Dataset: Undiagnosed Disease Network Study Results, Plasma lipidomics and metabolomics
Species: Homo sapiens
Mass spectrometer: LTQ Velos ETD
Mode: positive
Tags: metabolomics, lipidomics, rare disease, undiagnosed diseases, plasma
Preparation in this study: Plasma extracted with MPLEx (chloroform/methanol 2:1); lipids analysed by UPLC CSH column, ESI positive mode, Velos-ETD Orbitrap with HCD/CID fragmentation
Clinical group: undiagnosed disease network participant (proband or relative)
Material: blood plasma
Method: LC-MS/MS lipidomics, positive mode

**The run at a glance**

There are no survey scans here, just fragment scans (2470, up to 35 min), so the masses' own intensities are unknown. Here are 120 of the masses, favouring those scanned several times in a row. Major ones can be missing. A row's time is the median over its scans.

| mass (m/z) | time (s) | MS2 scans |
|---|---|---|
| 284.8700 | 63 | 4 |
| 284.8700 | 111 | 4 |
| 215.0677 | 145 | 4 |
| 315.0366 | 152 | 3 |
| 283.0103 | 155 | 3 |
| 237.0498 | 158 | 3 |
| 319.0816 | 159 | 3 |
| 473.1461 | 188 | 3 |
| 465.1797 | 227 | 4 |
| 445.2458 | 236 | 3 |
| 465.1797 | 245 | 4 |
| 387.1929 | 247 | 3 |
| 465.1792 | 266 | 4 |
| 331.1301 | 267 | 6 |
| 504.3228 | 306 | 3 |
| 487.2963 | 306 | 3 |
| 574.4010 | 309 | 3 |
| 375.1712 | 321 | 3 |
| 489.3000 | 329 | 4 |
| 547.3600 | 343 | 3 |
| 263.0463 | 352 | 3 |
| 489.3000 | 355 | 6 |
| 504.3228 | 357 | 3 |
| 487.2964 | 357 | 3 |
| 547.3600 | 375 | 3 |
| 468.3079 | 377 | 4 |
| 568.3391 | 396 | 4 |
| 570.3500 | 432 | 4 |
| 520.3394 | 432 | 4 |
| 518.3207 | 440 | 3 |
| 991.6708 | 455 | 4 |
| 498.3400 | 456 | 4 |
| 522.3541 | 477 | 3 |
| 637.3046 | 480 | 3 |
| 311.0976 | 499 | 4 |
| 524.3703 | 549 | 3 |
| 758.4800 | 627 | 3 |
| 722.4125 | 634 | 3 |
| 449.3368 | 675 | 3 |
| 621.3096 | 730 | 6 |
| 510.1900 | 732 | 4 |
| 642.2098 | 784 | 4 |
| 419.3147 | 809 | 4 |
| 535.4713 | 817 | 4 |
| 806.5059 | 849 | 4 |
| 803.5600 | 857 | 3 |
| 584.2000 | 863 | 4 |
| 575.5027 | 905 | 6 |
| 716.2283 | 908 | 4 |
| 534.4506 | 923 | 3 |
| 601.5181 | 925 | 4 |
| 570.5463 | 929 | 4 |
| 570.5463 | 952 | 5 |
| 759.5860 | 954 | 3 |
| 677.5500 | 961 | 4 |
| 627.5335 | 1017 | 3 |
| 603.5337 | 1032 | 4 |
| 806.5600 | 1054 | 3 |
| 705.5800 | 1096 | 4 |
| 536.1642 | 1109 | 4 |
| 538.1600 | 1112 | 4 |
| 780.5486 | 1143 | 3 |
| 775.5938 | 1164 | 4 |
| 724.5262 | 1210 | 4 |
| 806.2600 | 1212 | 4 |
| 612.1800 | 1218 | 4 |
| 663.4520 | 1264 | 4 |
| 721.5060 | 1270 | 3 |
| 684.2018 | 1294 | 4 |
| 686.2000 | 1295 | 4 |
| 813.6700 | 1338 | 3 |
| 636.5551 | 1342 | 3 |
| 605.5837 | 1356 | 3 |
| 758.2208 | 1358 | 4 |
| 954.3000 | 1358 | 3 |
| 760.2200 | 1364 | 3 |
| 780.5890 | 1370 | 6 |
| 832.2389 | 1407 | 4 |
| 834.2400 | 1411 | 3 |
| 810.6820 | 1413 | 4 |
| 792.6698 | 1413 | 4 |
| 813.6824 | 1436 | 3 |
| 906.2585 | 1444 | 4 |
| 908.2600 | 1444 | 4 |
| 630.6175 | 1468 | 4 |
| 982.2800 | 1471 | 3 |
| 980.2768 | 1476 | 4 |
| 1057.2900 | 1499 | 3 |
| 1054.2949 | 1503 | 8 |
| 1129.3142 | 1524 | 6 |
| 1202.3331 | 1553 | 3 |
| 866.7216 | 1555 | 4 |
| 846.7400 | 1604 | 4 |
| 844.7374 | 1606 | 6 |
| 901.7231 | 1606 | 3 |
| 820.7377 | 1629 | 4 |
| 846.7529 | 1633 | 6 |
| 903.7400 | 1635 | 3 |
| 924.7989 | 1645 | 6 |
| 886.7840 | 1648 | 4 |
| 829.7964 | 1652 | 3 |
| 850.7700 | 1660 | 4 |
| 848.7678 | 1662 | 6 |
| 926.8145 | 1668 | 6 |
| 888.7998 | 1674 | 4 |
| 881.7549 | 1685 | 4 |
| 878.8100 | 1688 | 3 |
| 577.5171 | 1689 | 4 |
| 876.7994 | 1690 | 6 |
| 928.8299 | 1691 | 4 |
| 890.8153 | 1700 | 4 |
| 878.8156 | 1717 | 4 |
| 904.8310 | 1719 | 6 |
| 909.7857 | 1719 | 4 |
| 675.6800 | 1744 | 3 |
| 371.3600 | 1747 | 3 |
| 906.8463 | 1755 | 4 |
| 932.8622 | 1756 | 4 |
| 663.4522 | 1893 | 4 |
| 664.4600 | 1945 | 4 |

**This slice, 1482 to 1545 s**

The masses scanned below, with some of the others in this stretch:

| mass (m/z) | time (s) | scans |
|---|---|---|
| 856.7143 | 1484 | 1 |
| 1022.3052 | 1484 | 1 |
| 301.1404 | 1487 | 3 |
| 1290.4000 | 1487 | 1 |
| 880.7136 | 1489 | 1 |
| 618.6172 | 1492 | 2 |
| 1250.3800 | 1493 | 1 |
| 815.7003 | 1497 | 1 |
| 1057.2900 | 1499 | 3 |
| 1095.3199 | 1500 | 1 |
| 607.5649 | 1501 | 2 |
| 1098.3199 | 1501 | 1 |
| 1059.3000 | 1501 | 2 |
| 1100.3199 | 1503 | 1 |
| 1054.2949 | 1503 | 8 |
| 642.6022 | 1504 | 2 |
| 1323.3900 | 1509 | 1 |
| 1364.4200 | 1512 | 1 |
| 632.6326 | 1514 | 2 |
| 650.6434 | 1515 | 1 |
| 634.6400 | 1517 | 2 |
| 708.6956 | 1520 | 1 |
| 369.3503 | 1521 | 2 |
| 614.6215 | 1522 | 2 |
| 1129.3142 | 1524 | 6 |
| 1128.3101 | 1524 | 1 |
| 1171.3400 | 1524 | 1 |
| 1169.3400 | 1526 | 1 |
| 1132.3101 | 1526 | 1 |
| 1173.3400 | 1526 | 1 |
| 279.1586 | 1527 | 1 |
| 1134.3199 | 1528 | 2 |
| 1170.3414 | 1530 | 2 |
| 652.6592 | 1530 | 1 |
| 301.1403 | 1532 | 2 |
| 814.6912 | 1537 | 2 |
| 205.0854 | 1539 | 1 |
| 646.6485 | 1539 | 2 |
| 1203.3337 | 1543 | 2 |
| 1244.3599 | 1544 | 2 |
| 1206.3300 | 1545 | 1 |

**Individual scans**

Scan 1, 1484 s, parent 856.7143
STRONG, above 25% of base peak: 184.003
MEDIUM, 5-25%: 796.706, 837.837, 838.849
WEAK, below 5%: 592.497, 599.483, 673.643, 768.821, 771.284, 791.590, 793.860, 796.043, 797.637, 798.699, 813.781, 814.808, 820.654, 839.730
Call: Composition C50H99NO7P+; not identified further. A better scan would help confirm this.

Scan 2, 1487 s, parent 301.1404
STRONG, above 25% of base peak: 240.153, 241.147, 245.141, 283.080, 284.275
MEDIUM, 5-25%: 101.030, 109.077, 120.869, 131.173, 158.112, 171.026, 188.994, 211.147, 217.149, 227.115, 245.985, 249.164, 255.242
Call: Composition C16H22NaO4+; not identified further. This ion alone may not settle the call.

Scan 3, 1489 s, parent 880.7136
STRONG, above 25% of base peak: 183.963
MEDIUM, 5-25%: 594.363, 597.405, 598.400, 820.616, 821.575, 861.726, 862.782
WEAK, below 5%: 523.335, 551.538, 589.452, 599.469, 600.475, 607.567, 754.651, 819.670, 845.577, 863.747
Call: Tentative composition C52H99NO7P+. A better scan would help confirm this.

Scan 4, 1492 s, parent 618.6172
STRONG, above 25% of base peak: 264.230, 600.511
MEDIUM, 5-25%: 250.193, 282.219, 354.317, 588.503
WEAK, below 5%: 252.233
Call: Composition C41H80NO2+; not identified further. A better scan would help confirm this. Much of the strong signal is not assigned to this ion.

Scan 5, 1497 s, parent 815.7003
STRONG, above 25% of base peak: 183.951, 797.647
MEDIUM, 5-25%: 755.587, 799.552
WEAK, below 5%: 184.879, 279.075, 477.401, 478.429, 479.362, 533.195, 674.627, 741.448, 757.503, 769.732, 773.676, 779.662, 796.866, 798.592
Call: Tentative composition C47H96N2O6P+. A better scan would help confirm this. Much of the strong signal is not assigned to this ion.

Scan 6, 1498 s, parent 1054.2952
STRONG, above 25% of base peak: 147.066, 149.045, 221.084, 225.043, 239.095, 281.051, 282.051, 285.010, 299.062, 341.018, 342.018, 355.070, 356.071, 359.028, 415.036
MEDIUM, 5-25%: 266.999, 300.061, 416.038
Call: Low-mass fragments fit 149.045 C5H9O5+, 147.066 C6H11O4+. Formula: undetermined. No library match.

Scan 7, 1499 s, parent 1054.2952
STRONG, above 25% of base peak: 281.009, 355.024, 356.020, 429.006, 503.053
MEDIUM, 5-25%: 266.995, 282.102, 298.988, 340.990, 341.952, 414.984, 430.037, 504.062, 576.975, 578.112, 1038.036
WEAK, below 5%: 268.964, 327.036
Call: Likely siloxane background ion. A better scan would help confirm this. Estimated probability 0.93.

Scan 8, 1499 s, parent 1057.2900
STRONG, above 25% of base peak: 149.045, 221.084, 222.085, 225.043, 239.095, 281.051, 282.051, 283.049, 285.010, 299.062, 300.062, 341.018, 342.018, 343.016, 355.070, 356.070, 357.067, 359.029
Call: Low-mass fragments fit 149.045 C5H9O5+. Formula: undetermined. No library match.

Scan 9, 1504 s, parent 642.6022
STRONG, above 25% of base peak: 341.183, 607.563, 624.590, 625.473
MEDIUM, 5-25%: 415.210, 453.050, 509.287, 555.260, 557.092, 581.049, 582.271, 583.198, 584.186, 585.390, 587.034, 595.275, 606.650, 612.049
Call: Tentative composition C39H80NO5+.

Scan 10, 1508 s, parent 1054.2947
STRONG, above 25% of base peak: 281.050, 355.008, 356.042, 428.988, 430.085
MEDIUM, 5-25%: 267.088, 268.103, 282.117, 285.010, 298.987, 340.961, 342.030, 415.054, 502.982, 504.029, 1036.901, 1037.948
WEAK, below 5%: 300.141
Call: Likely siloxane background ion. A better scan would help confirm this. Estimated probability 0.93.

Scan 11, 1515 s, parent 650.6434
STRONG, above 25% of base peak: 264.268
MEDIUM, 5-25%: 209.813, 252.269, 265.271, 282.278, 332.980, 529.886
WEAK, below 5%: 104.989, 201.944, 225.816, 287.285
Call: ceramide; Cer 18:1;O2/24:0; C42H83NO3; [M+H]+.
Peak assignments: 252.269: C17H34N+; 264.268: C18H34N+

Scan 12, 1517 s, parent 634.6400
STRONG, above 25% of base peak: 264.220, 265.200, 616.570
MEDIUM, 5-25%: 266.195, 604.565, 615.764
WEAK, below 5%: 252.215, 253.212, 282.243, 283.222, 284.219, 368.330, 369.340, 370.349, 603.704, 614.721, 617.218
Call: Tentative composition C42H82NO2+. The selected precursor is its M+2 isotope peak.

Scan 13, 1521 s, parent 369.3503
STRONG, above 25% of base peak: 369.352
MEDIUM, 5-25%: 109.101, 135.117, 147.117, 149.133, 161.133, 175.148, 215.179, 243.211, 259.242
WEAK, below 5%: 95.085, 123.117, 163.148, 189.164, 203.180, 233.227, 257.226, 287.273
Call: Composition C27H45+; not identified further. Estimated probability 1.00. Class: Steroids and steroid derivatives.
Peak assignments: 95.085: C7H11+; 109.101: C8H13+; 123.117: C9H15+; 135.117: C10H15+; 147.117: C11H15+; 149.133: C11H17+; 161.133: C12H17+; 163.148: C12H19+; 175.148: C13H19+; 189.164: C14H21+; 203.180: C15H23+; 215.179: C16H23+; 233.227: C17H29+; 243.211: C18H27+; 257.226: C19H29+; 259.242: C19H31+; 287.273: C21H35+ (C6H10 lost); 369.352: C27H45+ precursor

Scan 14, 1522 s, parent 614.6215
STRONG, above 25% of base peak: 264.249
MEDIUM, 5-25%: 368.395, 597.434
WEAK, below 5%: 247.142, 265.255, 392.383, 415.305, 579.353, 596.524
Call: Tentative composition C42H80NO+. This ion alone may not settle the call. Much of the strong signal is not assigned to this ion.

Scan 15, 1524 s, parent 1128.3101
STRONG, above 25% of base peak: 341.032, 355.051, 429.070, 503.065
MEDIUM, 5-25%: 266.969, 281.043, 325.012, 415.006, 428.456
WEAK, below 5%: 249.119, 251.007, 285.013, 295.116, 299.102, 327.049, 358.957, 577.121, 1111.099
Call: Likely siloxane background ion. A better scan would help confirm this. Estimated probability 0.93.

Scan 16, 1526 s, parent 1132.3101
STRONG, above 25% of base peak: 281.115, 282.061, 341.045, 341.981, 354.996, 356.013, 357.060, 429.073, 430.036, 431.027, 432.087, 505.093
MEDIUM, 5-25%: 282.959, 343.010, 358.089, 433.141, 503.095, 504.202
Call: Likely siloxane background ion. A better scan would help confirm this. Estimated probability 0.93.

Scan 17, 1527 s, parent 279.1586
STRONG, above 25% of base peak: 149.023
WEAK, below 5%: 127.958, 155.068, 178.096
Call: Likely formula C16H22O4 ([M+H]+, ion C16H23O4+). Estimated probability 0.77. Class: Benzene and substituted derivatives.
Peak assignments: 149.023: C8H5O3+
Possible structures for C16H22O4 [M+H]+ (probability): 0.27 Dibutyl phthalate, CCCCOC(=O)c1ccccc1C(=O)OCCCC; 0.06 Diisobutyl phthalate, CC(C)COC(=O)c1ccccc1C(=O)OCC(C)C; 0.05 Octyl hydrogen phthalate, CCCCCCCCOC(=O)c1ccccc1C(=O)O; 0.62 none of these

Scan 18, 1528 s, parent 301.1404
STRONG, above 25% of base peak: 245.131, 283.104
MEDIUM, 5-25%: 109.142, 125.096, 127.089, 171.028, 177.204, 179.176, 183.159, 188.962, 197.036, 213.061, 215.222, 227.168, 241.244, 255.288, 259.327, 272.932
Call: Tentative composition C16H22NaO4+. A better scan would help confirm this.

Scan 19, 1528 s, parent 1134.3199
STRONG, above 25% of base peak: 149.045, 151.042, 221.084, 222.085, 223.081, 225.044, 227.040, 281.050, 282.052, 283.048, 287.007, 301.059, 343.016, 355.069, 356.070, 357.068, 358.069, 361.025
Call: Low-mass fragments fit 149.045 C5H9O5+. Formula: undetermined. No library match.

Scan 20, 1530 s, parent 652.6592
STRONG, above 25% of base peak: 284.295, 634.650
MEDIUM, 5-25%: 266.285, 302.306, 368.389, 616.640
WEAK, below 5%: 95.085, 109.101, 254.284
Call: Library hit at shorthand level: Cer 42:0;O2 | C42H85NO3 | [M+H]+. Sum composition; the individual chains are not resolved. (ceramide).
Peak assignments: 95.085: C7H11+; 109.101: C8H13+; 254.284: C17H36N+; 266.285: C18H36N+; 284.295: C18H38NO+; 302.306: C18H40NO2+; 368.389: C24H50NO+; 616.640: C42H82NO+ (2 H2O lost); 634.650: C42H84NO2+ (H2O lost)

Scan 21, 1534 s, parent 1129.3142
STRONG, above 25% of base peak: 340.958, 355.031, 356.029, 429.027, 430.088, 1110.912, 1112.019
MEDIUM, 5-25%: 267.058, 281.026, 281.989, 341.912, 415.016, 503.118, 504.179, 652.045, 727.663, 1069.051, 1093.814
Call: Likely siloxane background ion. A better scan would help confirm this. Estimated probability 0.93.

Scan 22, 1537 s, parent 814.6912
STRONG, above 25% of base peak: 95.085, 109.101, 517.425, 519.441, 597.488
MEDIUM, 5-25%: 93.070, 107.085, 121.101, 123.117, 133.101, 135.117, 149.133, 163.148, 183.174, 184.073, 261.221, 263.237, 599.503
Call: triacylglycerol; TG 48:5; C51H88O6; [M+NH4]+.
Peak assignments: 93.070: C7H9+; 95.085: C7H11+; 107.085: C8H11+; 109.101: C8H13+; 121.101: C9H13+; 123.117: C9H15+; 133.101: C10H13+; 135.117: C10H15+; 149.133: C11H17+; 163.148: C12H19+; 183.174: C12H23O+; 261.221: C18H29O+; 263.237: C18H31O+; 517.425: C33H57O4+; 519.441: C33H59O4+; 597.488: C39H65O4+; 599.503: C39H67O4+

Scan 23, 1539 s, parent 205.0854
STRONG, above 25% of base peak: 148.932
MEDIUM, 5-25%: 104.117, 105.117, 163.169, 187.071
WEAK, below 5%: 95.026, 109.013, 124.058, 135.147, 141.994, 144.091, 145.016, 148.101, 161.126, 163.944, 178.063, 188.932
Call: Tentative composition C12H13O3+. A better scan would help confirm this. Much of the strong signal is not assigned to this ion.

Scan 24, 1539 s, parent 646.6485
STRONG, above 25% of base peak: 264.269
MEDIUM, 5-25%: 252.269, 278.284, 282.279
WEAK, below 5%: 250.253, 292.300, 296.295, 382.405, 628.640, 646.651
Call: The fragments point to ceramide: Cer 18:1;O2/25:0, C43H85NO3, [M+H-H2O]+.
Peak assignments: 252.269: C17H34N+; 264.269: C18H34N+; 278.284: C19H36N+; 282.279: C18H36NO+; 646.651: C43H84NO2+ precursor

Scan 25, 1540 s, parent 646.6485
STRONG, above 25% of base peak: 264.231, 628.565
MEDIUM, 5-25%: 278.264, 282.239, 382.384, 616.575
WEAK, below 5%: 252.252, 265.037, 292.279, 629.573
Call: Tentative composition C43H84NO2+. A better scan would help confirm this. Much of the strong signal is not assigned to this ion.

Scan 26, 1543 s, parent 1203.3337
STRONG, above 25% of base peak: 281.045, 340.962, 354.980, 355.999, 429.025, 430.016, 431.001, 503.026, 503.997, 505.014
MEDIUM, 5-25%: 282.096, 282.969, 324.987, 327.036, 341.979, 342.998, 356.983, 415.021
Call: Likely siloxane background ion. A better scan would help confirm this. Estimated probability 0.93.

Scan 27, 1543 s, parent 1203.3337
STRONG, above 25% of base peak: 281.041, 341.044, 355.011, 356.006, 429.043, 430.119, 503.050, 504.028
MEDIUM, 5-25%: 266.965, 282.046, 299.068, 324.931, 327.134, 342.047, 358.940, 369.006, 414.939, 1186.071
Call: Likely siloxane background ion. A better scan would help confirm this. Estimated probability 0.93.

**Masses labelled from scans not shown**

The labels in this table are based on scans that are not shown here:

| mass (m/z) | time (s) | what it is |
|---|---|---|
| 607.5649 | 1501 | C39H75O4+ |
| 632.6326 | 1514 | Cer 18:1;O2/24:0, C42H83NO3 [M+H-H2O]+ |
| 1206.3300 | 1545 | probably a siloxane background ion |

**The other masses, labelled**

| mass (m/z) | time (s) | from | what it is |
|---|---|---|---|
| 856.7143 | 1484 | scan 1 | probably C50H99NO7P+ |
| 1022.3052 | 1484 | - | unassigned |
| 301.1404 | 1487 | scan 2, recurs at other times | probably C16H22NaO4+ (perhaps background, or a peak's tail) |
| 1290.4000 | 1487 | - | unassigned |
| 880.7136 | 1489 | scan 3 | tentatively C52H99NO7P+ |
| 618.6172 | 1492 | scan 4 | probably C41H80NO2+ (the spectrum may be mixed) |
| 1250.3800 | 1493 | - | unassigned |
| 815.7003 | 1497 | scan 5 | tentatively C47H96N2O6P+ (the spectrum may be mixed) |
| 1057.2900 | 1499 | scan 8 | unassigned |
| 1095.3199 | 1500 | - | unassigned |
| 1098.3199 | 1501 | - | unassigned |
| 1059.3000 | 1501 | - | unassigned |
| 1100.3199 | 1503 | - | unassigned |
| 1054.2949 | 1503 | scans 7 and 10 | probably a siloxane background ion |
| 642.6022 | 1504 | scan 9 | tentatively C39H80NO5+ |
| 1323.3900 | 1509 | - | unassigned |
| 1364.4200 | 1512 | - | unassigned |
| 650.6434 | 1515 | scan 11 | Cer 18:1;O2/24:0, C42H83NO3 [M+H]+ |
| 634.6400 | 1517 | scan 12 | perhaps an isotope peak of C42H82NO2+ |
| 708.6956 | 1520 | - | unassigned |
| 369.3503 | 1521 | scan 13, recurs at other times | C27H45+ (perhaps background, or a peak's tail) |
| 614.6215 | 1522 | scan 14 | tentatively C42H80NO+ (the spectrum may be mixed) |
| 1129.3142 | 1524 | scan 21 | probably a siloxane background ion |
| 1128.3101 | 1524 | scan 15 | probably a siloxane background ion |
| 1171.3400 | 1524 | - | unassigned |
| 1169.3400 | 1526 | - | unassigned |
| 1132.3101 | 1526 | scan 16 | probably a siloxane background ion |
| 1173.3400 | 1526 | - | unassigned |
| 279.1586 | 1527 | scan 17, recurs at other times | probably C16H22O4 [M+H]+ (perhaps background, or a peak's tail) |
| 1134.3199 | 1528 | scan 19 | unassigned |
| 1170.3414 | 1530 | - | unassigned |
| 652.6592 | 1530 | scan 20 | putatively Cer 42:0;O2, C42H85NO3 [M+H]+ |
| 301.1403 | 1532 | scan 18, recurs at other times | tentatively C16H22NaO4+ (perhaps background, or a peak's tail) |
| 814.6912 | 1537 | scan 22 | TG 48:5, C51H88O6 [M+NH4]+ |
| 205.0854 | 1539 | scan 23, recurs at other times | tentatively C12H13O3+ (the spectrum may be mixed) (perhaps background, or a peak's tail) |
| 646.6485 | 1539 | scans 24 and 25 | Cer 18:1;O2/25:0, C43H85NO3 [M+H-H2O]+ |
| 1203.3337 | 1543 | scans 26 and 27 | probably a siloxane background ion |
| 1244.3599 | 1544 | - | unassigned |